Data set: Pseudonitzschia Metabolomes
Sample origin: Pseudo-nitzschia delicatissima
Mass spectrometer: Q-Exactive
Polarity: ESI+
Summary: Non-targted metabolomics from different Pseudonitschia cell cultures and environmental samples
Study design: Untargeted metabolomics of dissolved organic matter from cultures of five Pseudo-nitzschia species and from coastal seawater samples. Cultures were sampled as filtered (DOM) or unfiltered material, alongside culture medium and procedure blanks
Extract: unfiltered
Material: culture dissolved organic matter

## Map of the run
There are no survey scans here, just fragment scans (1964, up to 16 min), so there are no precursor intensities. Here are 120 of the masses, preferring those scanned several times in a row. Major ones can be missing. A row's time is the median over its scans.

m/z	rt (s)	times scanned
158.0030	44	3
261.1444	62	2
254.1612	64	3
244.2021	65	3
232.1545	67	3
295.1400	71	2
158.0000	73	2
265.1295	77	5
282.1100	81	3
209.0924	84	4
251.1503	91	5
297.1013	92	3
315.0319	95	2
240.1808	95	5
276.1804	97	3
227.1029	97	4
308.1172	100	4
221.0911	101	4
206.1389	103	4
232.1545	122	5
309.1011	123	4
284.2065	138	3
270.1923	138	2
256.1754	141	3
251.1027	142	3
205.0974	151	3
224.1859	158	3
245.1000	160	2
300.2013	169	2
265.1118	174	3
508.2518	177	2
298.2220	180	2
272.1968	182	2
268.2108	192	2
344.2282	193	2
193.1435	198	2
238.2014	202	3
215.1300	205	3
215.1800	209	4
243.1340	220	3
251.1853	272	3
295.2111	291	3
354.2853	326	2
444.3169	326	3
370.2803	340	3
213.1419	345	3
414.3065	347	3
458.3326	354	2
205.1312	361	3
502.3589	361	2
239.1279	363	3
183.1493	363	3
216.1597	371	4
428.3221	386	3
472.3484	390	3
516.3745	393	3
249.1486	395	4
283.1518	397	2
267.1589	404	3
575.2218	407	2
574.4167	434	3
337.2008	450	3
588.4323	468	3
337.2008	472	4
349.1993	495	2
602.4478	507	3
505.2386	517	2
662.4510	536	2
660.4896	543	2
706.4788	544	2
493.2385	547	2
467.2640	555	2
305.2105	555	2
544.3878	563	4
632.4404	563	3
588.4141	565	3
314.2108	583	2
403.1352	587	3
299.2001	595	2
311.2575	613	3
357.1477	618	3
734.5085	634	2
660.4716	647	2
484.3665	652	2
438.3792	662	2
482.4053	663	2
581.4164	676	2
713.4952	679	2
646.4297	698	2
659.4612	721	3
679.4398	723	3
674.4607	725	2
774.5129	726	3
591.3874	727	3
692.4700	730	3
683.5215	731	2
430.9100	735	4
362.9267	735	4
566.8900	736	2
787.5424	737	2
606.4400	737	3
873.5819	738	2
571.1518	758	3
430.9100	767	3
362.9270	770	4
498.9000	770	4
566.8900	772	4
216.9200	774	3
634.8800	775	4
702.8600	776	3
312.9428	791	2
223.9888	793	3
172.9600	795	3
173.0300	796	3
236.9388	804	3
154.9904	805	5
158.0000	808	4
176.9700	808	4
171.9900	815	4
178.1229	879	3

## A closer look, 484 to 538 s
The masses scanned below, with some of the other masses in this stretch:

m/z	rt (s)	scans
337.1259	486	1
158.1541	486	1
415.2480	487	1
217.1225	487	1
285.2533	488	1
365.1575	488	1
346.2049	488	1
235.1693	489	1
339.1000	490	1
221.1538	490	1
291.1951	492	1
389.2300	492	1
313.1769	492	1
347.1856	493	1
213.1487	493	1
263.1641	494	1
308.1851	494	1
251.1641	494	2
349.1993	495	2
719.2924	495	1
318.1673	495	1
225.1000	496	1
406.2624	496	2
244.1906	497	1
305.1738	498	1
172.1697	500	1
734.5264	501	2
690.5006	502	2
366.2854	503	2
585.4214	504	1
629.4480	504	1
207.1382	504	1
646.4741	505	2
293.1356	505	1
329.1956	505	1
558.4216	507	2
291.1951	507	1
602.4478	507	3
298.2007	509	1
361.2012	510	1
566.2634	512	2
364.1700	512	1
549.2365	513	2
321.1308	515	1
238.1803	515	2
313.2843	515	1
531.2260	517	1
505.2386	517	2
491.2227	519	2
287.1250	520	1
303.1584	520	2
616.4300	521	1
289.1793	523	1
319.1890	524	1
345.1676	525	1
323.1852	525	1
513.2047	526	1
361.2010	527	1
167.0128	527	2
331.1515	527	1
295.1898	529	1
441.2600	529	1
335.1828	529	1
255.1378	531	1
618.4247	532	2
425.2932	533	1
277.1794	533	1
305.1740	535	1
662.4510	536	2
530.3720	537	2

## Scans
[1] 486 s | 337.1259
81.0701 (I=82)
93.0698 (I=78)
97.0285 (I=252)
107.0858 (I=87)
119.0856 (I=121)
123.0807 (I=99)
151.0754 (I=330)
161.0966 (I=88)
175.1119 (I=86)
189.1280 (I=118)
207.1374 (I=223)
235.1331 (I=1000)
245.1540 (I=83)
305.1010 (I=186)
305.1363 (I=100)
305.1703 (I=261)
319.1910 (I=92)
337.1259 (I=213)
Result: Best ion formula, uncertain: C15H22NaO7+. Confidence 0.69.

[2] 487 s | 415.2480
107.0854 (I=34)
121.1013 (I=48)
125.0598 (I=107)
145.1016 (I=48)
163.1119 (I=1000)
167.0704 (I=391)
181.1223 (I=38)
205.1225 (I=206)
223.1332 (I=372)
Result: The ion is C25H35O5+. Confidence 0.94.

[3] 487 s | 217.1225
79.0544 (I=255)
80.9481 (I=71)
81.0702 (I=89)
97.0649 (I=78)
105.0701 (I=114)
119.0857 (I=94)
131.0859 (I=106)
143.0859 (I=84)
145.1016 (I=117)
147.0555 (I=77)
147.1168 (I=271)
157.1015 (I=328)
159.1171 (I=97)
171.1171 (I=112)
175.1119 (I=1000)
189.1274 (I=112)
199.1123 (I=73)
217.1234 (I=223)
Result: The ion is C14H17O2+. Confidence 1.00.

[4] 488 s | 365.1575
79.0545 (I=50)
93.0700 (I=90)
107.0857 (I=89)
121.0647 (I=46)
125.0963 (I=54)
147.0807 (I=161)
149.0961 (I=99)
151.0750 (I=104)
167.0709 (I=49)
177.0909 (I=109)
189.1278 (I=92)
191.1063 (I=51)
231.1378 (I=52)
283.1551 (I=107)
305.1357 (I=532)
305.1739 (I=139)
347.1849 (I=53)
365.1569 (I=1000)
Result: C17H26NaO7+; most likely C17H26O7 as [M+Na]+. No structure assigned. Confidence 0.98.

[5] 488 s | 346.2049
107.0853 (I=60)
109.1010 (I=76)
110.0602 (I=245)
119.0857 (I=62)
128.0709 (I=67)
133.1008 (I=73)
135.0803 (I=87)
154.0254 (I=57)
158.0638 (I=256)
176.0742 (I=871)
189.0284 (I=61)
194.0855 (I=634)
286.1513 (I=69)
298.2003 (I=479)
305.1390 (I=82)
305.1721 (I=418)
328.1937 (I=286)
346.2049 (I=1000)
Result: Best ion formula, uncertain: C17H32NO4S+. Confidence 0.87.

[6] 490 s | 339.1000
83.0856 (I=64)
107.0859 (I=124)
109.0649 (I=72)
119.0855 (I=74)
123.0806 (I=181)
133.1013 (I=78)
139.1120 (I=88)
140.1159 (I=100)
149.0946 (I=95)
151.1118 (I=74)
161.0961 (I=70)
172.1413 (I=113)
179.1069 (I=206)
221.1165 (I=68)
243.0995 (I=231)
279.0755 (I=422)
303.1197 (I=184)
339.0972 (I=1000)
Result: Small ions: 151.1118 C10H15O+, 139.1120 C9H15O+, 133.1013 C10H13+, 123.0806 C8H11O+, 107.0859 C8H11+.

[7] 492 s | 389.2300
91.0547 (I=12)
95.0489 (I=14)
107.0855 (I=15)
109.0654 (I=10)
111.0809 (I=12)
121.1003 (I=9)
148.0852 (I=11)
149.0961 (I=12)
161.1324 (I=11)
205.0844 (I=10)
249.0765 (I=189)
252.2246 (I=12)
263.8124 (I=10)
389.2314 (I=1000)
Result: Best ion formula, uncertain: C21H34NaO5+.

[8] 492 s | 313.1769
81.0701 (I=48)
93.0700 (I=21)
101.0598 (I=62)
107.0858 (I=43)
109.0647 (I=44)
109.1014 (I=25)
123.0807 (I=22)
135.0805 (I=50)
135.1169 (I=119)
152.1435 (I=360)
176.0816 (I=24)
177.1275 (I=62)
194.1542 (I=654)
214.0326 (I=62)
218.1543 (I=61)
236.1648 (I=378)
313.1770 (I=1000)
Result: The ion is C18H26NaO3+. This ion alone may not settle the call. Much of the strong signal is not assigned to this ion.

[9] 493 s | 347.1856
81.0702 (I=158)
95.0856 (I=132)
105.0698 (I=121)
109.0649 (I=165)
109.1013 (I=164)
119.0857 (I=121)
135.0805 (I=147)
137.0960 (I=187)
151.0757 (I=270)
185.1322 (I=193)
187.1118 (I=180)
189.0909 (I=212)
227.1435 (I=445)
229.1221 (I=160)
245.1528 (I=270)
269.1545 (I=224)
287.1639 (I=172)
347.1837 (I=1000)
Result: The ion is C20H27O5+. Confidence 0.99.

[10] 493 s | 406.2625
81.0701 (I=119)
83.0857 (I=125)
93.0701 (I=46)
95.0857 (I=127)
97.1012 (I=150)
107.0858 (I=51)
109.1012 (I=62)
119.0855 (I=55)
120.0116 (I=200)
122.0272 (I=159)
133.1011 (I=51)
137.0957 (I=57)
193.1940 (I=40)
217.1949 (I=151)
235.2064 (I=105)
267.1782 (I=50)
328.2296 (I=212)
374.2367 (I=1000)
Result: C20H40NO5S+; most likely C20H39NO5S as [M+H]+. No structure assigned. Confidence 0.98.

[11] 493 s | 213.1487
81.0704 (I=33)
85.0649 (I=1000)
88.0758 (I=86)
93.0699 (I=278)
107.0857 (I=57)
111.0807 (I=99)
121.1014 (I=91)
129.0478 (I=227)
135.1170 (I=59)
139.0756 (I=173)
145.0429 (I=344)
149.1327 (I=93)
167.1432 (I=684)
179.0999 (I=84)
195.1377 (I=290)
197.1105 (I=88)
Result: Neutral losses: H2O to 195.1377, CH2O2 to 167.1432. Small ions: 167.1432 C11H19O+, 149.1327 C11H17+, 111.0807 C7H11O+, 93.0699 C7H9+, 85.0649 C5H9O+.

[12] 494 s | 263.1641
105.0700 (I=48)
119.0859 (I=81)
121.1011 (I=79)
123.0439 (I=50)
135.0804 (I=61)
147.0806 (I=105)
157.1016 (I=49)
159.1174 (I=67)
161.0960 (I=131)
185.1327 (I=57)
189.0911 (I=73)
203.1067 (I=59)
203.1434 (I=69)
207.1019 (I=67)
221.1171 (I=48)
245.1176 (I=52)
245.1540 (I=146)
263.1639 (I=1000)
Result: The ion is C16H23O3+. Confidence 1.00.

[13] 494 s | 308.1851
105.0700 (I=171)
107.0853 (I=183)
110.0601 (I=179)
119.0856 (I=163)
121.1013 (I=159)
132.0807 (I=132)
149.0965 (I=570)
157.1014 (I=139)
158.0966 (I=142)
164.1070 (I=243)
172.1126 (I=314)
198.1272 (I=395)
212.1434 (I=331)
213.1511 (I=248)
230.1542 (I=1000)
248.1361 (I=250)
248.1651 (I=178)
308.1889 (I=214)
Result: Best ion formula, uncertain: C17H26NO4+. Confidence 0.76.

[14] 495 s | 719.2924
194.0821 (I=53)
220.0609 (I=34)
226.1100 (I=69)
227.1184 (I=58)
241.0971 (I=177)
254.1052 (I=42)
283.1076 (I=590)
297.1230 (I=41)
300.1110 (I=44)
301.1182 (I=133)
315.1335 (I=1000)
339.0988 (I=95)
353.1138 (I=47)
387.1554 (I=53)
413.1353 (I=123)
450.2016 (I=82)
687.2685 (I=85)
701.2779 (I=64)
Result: Formula candidates: C37H43N4O11+ 0.16.

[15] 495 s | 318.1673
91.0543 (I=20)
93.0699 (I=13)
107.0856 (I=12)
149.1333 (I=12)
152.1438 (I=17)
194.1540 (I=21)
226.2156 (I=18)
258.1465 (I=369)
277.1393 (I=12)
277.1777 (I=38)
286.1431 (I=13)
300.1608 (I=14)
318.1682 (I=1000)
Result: C16H25NNaO4+; most likely C16H25NO4 as [M+Na]+. No structure assigned. Confidence 0.91.

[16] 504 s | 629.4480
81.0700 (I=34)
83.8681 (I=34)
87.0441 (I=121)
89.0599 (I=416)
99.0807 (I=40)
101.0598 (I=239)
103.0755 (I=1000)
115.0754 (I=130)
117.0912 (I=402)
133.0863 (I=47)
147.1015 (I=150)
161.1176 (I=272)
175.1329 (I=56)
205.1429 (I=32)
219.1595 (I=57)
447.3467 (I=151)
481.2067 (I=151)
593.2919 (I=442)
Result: C31H65O12+; most likely C31H64O12 as [M+H]+. No structure assigned. Confidence 0.89.
Candidates for C31H64O12 [M+H]+, with the chance of each: 0.16 COCC(O)COC(C)COC(C)COC(C)COC(C)COC(C)COC(C)COC(C)COC(C)COC(C)CO | 0.04 COCCOCCOCCOC(C)COC(C)COC(C)COC(C)COC(C)COC(C)COC(C)COCCOC (in silico) | 0.80 something else

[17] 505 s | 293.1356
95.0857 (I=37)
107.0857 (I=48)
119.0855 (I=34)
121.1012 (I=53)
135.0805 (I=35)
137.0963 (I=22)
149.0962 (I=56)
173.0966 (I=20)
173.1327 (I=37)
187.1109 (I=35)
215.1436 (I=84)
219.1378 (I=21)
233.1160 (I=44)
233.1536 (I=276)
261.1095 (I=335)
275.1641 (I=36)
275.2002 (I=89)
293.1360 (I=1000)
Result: Best ion formula, uncertain: C14H22NaO5+. This ion alone may not settle the call. Confidence 0.87.

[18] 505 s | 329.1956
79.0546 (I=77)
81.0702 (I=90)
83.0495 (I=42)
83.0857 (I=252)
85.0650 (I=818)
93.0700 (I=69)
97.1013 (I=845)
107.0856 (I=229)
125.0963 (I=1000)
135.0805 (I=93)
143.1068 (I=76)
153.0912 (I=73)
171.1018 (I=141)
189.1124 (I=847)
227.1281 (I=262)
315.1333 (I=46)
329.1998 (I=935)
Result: Formula candidates: C17H29O6+ 0.87. Small ions: 125.0963 C8H13O+, 107.0856 C8H11+, 97.1013 C7H13+, 85.0650 C5H9O+, 83.0857 C6H11+.

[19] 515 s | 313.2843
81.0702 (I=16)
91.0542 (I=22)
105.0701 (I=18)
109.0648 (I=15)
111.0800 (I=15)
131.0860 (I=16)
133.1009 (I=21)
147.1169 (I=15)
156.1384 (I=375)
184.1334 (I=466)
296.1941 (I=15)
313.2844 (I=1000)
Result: Formula candidates: C18H37N2O2+ 0.31. Small ions: 156.1384 C9H18NO+.

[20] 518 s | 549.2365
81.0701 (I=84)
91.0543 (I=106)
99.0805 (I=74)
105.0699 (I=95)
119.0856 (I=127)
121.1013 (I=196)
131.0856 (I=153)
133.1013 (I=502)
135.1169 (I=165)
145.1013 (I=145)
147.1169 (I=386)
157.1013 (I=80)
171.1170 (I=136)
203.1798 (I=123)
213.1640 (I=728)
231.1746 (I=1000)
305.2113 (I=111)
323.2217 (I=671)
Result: A weak lead: SQMG 16:4, C25H40O11S, [M+H]+. Confidence 0.68.

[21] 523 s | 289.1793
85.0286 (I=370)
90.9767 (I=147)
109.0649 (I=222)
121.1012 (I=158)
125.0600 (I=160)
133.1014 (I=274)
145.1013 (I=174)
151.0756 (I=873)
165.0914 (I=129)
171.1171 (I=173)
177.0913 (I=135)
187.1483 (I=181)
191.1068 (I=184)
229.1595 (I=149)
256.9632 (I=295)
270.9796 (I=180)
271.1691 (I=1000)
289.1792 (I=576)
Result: The ion is C18H25O3+. Confidence 1.00.

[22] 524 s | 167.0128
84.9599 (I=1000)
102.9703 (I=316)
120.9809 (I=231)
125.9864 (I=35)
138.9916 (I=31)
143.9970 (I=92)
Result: Likely inorganic or metal-containing ion. Confidence 0.80.

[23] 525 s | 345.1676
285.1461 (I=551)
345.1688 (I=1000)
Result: Best ion formula, uncertain: C18H26NaO5+. This ion alone may not settle the call. Confidence 0.84.

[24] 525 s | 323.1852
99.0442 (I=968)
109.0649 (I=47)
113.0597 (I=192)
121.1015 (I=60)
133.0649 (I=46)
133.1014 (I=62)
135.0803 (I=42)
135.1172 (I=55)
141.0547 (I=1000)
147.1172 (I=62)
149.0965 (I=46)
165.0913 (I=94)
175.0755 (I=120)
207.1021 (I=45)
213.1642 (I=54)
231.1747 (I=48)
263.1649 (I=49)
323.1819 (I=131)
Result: Best ion formula, uncertain: C18H27O5+. Confidence 0.79.

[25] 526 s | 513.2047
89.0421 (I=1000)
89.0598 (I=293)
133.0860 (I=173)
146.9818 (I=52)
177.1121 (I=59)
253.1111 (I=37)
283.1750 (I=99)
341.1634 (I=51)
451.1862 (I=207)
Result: Small ions: 133.0860 C6H13O3+, 89.0598 C4H9O2+. Possible markers: 133.0860 (polyethylene glycol unit), 89.0598 (polyethylene glycol unit).

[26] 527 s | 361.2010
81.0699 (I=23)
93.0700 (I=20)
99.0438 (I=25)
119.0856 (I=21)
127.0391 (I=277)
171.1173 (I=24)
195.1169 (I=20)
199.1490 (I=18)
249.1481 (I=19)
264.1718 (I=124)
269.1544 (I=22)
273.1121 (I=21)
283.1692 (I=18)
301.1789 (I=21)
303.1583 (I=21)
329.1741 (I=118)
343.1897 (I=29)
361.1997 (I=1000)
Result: The ion is C21H29O5+. Confidence 0.99.

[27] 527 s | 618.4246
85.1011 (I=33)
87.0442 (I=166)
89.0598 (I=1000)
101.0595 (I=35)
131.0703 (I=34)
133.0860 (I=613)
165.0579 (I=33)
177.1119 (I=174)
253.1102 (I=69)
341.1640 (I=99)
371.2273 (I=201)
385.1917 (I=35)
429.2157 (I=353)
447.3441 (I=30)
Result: Small ions: 133.0860 C6H13O3+, 89.0598 C4H9O2+, 87.0442 C4H7O2+. Possible markers: 133.0860 (polyethylene glycol unit), 89.0598 (polyethylene glycol unit).

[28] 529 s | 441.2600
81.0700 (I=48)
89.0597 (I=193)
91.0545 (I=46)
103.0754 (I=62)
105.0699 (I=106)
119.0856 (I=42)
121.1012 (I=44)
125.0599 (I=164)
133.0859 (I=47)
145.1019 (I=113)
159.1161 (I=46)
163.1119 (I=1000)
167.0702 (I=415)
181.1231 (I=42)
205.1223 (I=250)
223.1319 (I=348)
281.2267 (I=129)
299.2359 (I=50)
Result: Small ions: 163.1119 C11H15O+, 145.1019 C11H13+, 125.0599 C7H9O2+, 105.0699 C8H9+, 89.0597 C4H9O2+. Possible markers: 89.0597 (polyethylene glycol unit).

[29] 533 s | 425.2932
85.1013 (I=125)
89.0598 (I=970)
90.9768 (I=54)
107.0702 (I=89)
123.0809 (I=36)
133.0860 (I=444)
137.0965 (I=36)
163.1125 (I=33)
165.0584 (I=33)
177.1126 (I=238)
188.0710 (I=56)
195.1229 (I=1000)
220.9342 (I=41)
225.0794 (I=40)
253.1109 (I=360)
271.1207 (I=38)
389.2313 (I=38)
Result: Formula candidates: C21H45O6S+ 0.64. If right, neutral C21H44O6S, [M+H]+. Small ions: 133.0860 C6H13O3+, 107.0702 C4H11O3+, 89.0598 C4H9O2+, 85.1013 C6H13+. Possible markers: 133.0860 (polyethylene glycol unit), 89.0598 (polyethylene glycol unit).

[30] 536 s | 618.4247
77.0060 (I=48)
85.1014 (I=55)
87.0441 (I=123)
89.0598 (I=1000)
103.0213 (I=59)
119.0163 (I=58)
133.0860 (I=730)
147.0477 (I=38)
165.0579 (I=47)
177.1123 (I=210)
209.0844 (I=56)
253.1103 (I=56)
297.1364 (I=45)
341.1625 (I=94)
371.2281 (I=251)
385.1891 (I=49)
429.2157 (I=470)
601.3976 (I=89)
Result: Small ions: 133.0860 C6H13O3+, 89.0598 C4H9O2+, 87.0441 C4H7O2+, 85.1014 C6H13+. Possible markers: 133.0860 (polyethylene glycol unit), 89.0598 (polyethylene glycol unit).

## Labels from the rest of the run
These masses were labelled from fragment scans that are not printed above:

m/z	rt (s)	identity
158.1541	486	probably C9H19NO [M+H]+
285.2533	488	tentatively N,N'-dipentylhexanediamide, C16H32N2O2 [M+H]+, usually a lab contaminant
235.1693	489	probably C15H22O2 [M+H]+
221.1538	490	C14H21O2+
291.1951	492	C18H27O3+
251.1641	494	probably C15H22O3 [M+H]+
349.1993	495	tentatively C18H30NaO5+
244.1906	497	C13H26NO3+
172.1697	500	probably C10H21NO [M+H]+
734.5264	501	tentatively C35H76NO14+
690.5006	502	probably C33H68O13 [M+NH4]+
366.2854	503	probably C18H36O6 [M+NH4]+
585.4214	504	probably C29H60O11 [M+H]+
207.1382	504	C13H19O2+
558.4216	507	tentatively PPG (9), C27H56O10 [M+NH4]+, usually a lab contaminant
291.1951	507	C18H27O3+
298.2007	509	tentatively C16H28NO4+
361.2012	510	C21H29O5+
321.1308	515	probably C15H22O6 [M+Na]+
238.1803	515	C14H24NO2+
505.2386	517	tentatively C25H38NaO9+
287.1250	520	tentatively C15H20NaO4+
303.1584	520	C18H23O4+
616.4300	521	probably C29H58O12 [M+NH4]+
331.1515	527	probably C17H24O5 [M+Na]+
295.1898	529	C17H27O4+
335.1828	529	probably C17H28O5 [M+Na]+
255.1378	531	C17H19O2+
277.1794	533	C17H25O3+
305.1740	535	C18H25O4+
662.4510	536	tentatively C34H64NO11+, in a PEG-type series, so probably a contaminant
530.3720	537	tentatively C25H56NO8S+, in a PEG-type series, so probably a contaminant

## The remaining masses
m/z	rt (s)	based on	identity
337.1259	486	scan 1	tentatively C15H22NaO7+
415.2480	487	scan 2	C25H35O5+
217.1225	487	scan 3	C14H17O2+
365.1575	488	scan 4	probably C17H26O7 [M+Na]+
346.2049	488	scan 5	tentatively C17H32NO4S+
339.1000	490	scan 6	no label
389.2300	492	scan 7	tentatively C21H34NaO5+
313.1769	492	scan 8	probably C18H26NaO3+ (the spectrum may be mixed)
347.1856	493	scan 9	C20H27O5+
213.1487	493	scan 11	no label
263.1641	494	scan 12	C16H23O3+
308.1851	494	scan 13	tentatively C17H26NO4+
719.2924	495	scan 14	no label
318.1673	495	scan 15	probably C16H25NO4 [M+Na]+
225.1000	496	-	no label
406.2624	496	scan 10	probably C20H39NO5S [M+H]+
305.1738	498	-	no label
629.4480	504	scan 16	probably C31H64O12 [M+H]+
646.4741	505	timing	probably [M+NH4]+ of the molecule that gives 629.4480 (C31H64O12)
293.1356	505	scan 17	tentatively C14H22NaO5+
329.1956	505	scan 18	no label
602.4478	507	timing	probably [M+NH4]+ of the molecule that gives 585.4214 (C29H60O11)
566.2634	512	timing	probably [M+NH4]+ of the molecule that gives 549.2365 (tentatively SQMG 16:4)
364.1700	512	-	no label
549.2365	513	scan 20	tentatively SQMG 16:4, C25H40O11S [M+H]+
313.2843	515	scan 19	no label
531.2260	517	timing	probably [M+H-H2O]+ of the molecule that gives 549.2365 (tentatively SQMG 16:4)
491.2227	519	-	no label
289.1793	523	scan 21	C18H25O3+
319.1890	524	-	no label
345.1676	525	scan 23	tentatively C18H26NaO5+
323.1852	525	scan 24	tentatively C18H27O5+
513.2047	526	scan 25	no label
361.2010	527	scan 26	C21H29O5+
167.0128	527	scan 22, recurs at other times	probably an inorganic or metal-containing ion (perhaps background, or a peak's tail)
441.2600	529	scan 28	no label
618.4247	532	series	probably a PEG-type polymer or detergent, one of a series with steps of C2H4O
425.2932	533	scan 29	no label

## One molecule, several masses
- At 504 s, 2 masses probably come from one molecule, C29H60O11: 585.4214 [M+H]+ and 602.4478 [M+NH4]+.
- At 504 s, 2 masses probably come from one molecule, C31H64O12: 629.4480 [M+H]+ and 646.4741 [M+NH4]+.
- At 513 s, 3 masses probably come from one molecule, tentatively SQMG 16:4 (C25H40O11S): 549.2365 [M+H]+, 566.2634 [M+NH4]+ and 531.2260 [M+H-H2O]+.